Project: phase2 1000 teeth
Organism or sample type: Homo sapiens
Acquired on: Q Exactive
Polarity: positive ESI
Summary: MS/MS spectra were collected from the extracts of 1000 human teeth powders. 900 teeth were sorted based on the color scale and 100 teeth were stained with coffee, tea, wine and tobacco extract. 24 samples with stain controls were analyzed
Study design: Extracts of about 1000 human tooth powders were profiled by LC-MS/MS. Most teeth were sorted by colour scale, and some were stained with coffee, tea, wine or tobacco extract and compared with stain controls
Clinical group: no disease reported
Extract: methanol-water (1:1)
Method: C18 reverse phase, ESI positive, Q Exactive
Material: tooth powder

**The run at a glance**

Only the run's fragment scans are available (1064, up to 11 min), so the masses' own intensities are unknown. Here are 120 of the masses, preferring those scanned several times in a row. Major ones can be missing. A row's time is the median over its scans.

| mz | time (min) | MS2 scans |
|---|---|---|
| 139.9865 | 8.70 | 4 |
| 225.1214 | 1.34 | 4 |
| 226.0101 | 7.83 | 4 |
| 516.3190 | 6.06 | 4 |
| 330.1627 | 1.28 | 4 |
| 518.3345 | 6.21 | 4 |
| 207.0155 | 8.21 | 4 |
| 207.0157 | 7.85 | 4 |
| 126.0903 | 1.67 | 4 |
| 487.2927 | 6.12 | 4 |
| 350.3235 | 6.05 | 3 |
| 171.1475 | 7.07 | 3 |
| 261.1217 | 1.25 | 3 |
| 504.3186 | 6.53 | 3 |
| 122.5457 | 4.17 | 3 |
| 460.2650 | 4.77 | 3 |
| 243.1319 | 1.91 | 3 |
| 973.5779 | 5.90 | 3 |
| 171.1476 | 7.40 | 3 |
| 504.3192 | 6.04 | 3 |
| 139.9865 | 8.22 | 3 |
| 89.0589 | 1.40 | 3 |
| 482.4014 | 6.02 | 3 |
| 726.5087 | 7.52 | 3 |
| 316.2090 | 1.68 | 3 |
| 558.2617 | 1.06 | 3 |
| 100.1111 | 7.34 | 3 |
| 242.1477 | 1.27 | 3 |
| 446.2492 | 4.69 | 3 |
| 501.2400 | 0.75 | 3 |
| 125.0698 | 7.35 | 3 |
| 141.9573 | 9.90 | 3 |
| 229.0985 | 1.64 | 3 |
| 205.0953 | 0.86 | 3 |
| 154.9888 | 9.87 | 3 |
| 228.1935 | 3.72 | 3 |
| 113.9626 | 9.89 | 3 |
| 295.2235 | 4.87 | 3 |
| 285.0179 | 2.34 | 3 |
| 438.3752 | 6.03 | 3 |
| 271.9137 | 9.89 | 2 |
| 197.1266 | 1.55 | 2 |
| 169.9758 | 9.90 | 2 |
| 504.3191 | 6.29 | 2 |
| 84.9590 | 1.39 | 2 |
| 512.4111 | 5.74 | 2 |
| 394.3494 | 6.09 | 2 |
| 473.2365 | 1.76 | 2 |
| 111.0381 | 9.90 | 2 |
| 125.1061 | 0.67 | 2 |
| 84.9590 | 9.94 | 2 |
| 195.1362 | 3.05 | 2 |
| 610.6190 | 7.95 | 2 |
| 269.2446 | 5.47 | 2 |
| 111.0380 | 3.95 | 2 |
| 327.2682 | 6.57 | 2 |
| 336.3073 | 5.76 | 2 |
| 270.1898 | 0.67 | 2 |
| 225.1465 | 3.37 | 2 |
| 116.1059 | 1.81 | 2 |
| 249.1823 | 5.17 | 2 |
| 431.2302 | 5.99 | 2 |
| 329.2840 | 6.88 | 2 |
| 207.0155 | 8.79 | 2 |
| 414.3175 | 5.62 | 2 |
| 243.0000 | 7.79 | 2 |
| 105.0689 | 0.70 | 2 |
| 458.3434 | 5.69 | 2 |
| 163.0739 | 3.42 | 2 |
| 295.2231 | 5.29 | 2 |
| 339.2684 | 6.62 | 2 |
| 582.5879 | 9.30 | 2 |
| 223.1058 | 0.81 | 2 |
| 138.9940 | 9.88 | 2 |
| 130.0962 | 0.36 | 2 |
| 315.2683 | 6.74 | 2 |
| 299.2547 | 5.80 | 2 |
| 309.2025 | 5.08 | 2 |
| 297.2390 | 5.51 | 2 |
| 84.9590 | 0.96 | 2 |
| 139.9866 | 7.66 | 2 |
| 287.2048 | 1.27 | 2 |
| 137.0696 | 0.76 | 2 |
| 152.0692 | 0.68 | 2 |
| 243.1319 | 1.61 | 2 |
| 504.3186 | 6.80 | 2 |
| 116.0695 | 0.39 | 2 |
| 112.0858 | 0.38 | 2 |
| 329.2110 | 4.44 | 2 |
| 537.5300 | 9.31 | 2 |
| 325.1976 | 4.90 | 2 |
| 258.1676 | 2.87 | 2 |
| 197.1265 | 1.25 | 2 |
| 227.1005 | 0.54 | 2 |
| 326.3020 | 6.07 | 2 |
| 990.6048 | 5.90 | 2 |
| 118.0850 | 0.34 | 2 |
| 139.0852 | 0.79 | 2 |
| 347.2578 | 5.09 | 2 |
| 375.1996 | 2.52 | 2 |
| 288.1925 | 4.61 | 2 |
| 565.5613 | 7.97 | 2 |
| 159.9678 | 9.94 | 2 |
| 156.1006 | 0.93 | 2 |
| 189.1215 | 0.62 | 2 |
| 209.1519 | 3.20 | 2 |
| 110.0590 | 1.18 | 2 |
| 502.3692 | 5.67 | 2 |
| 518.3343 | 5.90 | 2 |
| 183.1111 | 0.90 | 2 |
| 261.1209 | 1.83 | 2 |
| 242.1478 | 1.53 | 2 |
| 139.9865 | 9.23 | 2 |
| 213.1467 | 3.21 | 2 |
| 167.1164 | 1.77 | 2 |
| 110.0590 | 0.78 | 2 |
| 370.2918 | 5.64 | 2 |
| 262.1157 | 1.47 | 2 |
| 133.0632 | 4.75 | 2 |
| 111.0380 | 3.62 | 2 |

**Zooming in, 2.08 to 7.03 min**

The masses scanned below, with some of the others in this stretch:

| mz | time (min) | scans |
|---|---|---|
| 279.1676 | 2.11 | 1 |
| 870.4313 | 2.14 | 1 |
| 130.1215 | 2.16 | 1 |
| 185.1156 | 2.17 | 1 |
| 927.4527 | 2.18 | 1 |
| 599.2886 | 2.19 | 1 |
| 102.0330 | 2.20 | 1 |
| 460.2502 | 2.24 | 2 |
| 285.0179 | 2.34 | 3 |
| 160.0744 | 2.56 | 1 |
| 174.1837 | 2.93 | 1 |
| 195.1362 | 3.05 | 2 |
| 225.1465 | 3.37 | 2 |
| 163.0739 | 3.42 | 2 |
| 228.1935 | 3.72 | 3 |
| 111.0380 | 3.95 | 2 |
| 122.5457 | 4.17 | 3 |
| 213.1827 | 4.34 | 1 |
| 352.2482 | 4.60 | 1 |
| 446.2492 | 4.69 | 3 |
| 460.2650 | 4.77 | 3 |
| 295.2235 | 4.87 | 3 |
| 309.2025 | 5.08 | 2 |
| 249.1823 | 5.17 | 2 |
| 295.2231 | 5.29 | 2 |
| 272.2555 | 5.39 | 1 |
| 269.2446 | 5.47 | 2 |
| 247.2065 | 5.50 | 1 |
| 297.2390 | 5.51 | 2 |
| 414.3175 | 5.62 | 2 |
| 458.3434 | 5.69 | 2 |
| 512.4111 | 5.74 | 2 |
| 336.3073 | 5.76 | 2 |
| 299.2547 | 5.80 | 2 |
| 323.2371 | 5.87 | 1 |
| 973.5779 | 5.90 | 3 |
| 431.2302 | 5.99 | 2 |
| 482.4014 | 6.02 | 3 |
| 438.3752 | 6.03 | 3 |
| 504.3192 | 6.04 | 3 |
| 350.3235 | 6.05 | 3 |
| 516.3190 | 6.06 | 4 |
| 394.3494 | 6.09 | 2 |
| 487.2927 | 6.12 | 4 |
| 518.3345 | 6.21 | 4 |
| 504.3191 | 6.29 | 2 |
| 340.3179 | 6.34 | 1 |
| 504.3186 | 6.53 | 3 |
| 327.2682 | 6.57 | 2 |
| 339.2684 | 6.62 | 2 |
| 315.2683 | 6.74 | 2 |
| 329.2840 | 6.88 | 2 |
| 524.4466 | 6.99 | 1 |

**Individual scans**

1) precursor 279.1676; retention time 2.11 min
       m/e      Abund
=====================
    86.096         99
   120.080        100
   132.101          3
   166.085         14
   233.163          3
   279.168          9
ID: [M+H]+ of C15H22N2O3; a weak lead is H-Leu-Phe-OH, CC(C)CC(N)C(=O)NC(Cc1ccccc1)C(=O)O or something close to it.
Peak assignments:
279.168 C15H23N2O3+ (precursor)
166.085 C9H12NO2+
120.080 C8H10N+
86.096 C5H12N+

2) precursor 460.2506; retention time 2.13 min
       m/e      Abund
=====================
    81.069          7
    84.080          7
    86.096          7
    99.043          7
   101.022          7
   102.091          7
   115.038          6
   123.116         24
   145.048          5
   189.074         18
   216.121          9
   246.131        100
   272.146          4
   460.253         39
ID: C22H38NO9+; most likely C22H37NO9 as [M+H]+. No structure assigned.
Peak assignments:
460.253 C22H38NO9+ (precursor)
272.146 C13H22NO5+
246.131 C11H20NO5+
216.121 C10H18NO4+
189.074 C8H13O5+
145.048 C6H9O4+
123.116 C9H15+
115.038 C5H7O3+
102.091 C5H12NO+
101.022 C4H5O3+
99.043 C5H7O2+
86.096 C5H12N+
84.080 C5H10N+
81.069 C6H9+
Chance of each structure for C22H37NO9 [M+H]+:
COC(=O)CCC(=O)OC1CC(C)(C)N(CCOC(=O)CCC(=O)OCCO)C(C)(C)C1 (in silico) (0.20)
something else (0.80)

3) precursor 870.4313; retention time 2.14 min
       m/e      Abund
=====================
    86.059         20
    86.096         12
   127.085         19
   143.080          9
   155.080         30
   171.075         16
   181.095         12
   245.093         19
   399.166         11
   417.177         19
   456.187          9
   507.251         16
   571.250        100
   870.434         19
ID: Small ions: 171.075 C7H11N2O3+, 155.080 C7H11N2O2+, 143.080 C6H11N2O2+, 127.085 C6H11N2O+, 86.096 C5H12N+, 86.059 C4H8NO+.

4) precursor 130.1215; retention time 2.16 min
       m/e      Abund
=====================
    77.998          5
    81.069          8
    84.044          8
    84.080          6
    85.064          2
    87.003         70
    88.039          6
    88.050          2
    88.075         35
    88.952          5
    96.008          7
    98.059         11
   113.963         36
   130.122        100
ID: C7H16NO+; most likely C7H15NO as [M+H]+. No structure assigned.

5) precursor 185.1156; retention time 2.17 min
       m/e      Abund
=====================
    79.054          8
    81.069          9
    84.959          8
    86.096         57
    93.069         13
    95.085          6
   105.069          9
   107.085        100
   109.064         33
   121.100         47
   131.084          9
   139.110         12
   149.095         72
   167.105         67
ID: Losses from the precursor: H2O to 167.105, 2 H2O to 149.095, CH2O2 to 139.110, CH2O2 + H2O to 121.100. Small ions: 167.105 C10H15O2+, 139.110 C9H15O+, 121.100 C9H13+, 109.064 C7H9O+, 107.085 C8H11+, 95.085 C7H11+, 93.069 C7H9+, 81.069 C6H9+, 79.054 C6H7+.

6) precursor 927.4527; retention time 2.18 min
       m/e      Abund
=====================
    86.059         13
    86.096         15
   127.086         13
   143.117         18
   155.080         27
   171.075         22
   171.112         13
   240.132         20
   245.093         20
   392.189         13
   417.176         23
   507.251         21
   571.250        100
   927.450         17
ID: Small ions: 171.112 C8H15N2O2+, 171.075 C7H11N2O3+, 155.080 C7H11N2O2+, 143.117 C7H15N2O+, 127.086 C6H11N2O+, 86.096 C5H12N+, 86.059 C4H8NO+.

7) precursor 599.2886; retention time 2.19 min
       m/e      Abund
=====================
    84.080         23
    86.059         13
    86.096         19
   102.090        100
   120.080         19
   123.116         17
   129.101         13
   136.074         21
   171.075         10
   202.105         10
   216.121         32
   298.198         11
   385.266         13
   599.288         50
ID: Small ions: 171.075 C7H11N2O3+, 136.074 C8H10NO+, 129.101 C6H13N2O+, 123.116 C9H15+, 120.080 C8H10N+, 102.090 C5H12NO+, 86.096 C5H12N+, 86.059 C4H8NO+, 84.080 C5H10N+. Candidate ion formulas, none certain: C30H44N2NaO9+ 0.18.

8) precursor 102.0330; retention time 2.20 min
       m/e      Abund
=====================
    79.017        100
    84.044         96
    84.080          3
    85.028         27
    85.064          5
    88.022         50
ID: Not annotated.

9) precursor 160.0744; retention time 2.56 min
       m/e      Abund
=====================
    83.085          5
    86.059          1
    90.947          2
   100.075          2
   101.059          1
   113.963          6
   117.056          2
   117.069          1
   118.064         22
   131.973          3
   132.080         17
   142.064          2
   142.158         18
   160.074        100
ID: C10H10NO+; most likely C10H9NO as [M+H]+. No structure assigned.
Peak assignments:
160.074 C10H10NO+ (precursor)
142.064 C10H8N+ (H2O lost)
132.080 C9H10N+ (CO lost)
118.064 C8H8N+ (C2H2O lost)
Chance of each structure for C10H9NO [M+H]+:
Indole-3-acetaldehyde, O=CCc1c[nH]c2ccccc12 (0.19)
something else (0.81)

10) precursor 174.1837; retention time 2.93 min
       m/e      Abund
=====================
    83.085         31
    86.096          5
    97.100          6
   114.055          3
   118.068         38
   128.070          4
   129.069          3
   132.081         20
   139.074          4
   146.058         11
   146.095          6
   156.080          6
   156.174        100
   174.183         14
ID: C10H24NO+; most likely C10H23NO as [M+H]+. No structure assigned.
Peak assignments:
174.183 C10H24NO+ (precursor)
156.174 C10H22N+ (H2O lost)
97.100 C7H13+
86.096 C5H12N+ (C5H12O lost)
83.085 C6H11+

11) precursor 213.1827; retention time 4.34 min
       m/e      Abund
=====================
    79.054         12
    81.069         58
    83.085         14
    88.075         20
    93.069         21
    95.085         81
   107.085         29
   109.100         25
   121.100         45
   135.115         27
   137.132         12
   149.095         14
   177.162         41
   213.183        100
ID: The ion is C13H25O2+.
Peak assignments:
213.183 C13H25O2+ (precursor)
177.162 C13H21+ (2 H2O lost)
137.132 C10H17+ (C3H8O2 lost)
135.115 C10H15+
109.100 C8H13+
107.085 C8H11+
95.085 C7H11+
93.069 C7H9+
83.085 C6H11+
81.069 C6H9+
79.054 C6H7+

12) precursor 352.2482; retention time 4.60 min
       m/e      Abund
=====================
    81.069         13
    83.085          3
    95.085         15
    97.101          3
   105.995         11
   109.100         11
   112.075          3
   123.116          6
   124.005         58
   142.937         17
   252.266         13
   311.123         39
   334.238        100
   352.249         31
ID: C17H38NO4S+; most likely C17H37NO4S as [M+H]+. No structure assigned.
Peak assignments:
352.249 C17H38NO4S+ (precursor)
334.238 C17H36NO3S+ (H2O lost)
252.266 C17H34N+
124.005 C2H6NO3S+
123.116 C9H15+
109.100 C8H13+
105.995 C2H4NO2S+
95.085 C7H11+
81.069 C6H9+

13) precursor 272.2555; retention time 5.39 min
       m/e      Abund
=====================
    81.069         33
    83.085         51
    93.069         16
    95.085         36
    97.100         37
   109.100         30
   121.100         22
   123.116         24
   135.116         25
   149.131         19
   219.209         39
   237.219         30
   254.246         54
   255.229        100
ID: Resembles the [M+H]+ spectrum of Heptadecanoyl Ethanolamide (CCCCCCCCCCCCCCCCC(=O)NCCO, m/z 314.3054); the precursor differs by -C3H6. That gives C16H33NO2 ([M+H]+). The scaffold is a hypothesis.
Peak assignments:
255.229 C16H31O2+ (NH3 lost)
254.246 C16H32NO+ (H2O lost)
237.219 C16H29O+ (H2O + NH3 lost)
219.209 C16H27+ (2 H2O + NH3 lost)
149.131 C11H17+
135.116 C10H15+
123.116 C9H15+
121.100 C9H13+
109.100 C8H13+
97.100 C7H13+
95.085 C7H11+
93.069 C7H9+
83.085 C6H11+
81.069 C6H9+

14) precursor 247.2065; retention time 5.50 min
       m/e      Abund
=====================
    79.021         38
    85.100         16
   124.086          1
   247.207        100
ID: The ion is C14H31OS+.
Peak assignments:
247.207 C14H31OS+ (precursor)
85.100 C6H13+
79.021 C2H7OS+

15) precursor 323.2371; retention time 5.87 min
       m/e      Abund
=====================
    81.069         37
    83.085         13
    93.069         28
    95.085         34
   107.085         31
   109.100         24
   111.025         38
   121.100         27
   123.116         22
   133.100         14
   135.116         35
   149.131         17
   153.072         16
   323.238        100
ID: Level 4: C20H34OS | [M+H]+.
Peak assignments:
323.238 C20H35OS+ (precursor)
153.072 C9H13S+
149.131 C11H17+
135.116 C10H15+
133.100 C10H13+
123.116 C9H15+
121.100 C9H13+
111.025 C6H7S+
109.100 C8H13+
107.085 C8H11+
95.085 C7H11+
93.069 C7H9+
83.085 C6H11+
81.069 C6H9+

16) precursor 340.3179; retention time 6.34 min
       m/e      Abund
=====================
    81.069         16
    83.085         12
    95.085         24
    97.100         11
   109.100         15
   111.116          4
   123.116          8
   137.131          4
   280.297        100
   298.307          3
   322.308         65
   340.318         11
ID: C21H42NO2+; most likely C21H41NO2 as [M+H]+. No structure assigned.
Peak assignments:
340.318 C21H42NO2+ (precursor)
322.308 C21H40NO+ (H2O lost)
280.297 C19H38N+ (C2H4O2 lost)
123.116 C9H15+
111.116 C8H15+
109.100 C8H13+
97.100 C7H13+
95.085 C7H11+
83.085 C6H11+
81.069 C6H9+
Chance of each structure for C21H41NO2 [M+H]+:
N-[(E,2S,3R)-3-hydroxynonadec-5-en-2-yl]acetamide, CCCCCCCCCCCCCC=CCC(O)C(C)NC(C)=O (0.18)
something else (0.82)

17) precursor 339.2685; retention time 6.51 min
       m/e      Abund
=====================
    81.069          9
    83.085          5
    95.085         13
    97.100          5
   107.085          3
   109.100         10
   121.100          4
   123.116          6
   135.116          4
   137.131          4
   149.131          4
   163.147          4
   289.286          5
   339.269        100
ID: Formula only (level 4): ion C21H39OS+; adduct uncertain.
Peak assignments:
339.269 C21H39OS+ (precursor)
289.286 C21H37+ (H2OS lost)
163.147 C12H19+
149.131 C11H17+
137.131 C10H17+
135.116 C10H15+
123.116 C9H15+
121.100 C9H13+
109.100 C8H13+
107.085 C8H11+
97.100 C7H13+
95.085 C7H11+
83.085 C6H11+
81.069 C6H9+

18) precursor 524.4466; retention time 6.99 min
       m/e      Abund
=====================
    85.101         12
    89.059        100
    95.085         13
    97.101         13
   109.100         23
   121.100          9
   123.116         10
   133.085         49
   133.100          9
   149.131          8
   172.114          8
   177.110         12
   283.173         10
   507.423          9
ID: C28H62NO7+; most likely C28H58O7 as [M+NH4]+. No structure assigned.
Peak assignments:
507.423 C28H59O7+ (NH3 lost)
283.173 C12H27O7+
149.131 C11H17+
133.100 C10H13+
123.116 C9H15+
121.100 C9H13+
109.100 C8H13+
97.101 C7H13+
95.085 C7H11+
85.101 C6H13+
Chance of each structure for C28H58O7 [M+NH4]+:
CCCCCCCCCCCCCCCCOCCOCCOCCOCCOCCOCCO (0.26)
something else (0.74)

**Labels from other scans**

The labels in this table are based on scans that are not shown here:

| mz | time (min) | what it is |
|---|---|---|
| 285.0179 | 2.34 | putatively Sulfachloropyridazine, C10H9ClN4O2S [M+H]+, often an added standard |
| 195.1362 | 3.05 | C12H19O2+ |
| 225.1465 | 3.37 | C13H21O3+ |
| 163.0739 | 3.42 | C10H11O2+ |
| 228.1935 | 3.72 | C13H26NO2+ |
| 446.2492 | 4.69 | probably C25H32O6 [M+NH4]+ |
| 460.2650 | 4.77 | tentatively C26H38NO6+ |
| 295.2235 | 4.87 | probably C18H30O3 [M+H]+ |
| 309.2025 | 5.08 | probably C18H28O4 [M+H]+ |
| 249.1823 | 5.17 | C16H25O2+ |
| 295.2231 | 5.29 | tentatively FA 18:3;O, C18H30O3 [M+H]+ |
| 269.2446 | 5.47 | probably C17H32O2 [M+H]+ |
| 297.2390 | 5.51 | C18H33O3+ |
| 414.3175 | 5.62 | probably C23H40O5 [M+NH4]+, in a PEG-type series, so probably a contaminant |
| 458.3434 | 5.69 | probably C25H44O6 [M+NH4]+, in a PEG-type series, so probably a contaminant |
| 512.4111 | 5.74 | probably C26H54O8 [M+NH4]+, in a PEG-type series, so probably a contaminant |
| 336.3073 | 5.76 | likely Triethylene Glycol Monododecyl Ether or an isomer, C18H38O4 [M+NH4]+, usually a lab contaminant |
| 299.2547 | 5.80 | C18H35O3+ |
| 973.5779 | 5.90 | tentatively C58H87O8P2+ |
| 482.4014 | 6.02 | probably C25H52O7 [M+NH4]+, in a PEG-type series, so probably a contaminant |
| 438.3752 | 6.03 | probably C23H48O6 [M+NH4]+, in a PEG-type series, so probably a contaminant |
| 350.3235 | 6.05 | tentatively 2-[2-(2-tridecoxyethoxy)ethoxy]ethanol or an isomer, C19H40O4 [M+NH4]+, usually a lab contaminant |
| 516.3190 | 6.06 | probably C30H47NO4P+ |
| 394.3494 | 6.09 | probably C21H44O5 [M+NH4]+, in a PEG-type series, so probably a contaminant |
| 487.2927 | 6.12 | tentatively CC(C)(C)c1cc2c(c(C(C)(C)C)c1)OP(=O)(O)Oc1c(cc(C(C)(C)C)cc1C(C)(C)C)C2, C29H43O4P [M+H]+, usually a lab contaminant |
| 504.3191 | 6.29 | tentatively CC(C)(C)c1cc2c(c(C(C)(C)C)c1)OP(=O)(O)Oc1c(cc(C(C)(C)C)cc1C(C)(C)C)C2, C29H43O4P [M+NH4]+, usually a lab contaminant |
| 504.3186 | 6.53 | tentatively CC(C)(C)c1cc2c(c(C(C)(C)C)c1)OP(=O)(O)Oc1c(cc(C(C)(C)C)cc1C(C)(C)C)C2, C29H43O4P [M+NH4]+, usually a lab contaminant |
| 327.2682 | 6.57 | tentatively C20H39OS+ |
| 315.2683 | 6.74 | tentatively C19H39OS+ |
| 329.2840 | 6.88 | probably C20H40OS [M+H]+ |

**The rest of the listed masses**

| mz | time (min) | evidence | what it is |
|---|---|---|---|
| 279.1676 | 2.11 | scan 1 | tentatively H-Leu-Phe-OH or an isomer, C15H22N2O3 [M+H]+ |
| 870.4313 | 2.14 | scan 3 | unlabelled |
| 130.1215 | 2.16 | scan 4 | probably C7H15NO [M+H]+ |
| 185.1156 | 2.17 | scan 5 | unlabelled |
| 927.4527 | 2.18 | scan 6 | unlabelled |
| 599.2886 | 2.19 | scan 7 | unlabelled |
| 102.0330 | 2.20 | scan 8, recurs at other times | unlabelled (perhaps background, or a peak's tail) |
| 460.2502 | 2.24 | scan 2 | probably C22H37NO9 [M+H]+ |
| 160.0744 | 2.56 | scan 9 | probably C10H9NO [M+H]+ |
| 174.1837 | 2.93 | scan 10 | probably C10H23NO [M+H]+ |
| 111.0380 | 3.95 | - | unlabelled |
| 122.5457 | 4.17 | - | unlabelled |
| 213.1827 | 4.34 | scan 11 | C13H25O2+ |
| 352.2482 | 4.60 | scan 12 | probably C17H37NO4S [M+H]+ |
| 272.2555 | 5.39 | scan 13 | probably C16H33NO2 [M+H]+ |
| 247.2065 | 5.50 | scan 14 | C14H31OS+ |
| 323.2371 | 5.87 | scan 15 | probably C20H34OS [M+H]+ |
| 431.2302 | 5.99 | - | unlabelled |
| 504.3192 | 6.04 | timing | probably [M+NH4]+ of the molecule that gives 487.2927 (C29H43O4P), usually a lab contaminant |
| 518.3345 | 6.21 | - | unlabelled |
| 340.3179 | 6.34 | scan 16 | probably C21H41NO2 [M+H]+ |
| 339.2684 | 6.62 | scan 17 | C21H39OS+ |
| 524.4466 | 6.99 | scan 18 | probably C28H58O7 [M+NH4]+ |

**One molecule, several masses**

- At 6.12 min, 2 masses probably come from one molecule, tentatively CC(C)(C)c1cc2c(c(C(C)(C)C)c1)OP(=O)(O)Oc1c(cc(C(C)(C)C)cc1C(C)(C)C)C2 (C29H43O4P), usually a lab contaminant: 487.2927 [M+H]+ and 504.3192 [M+NH4]+.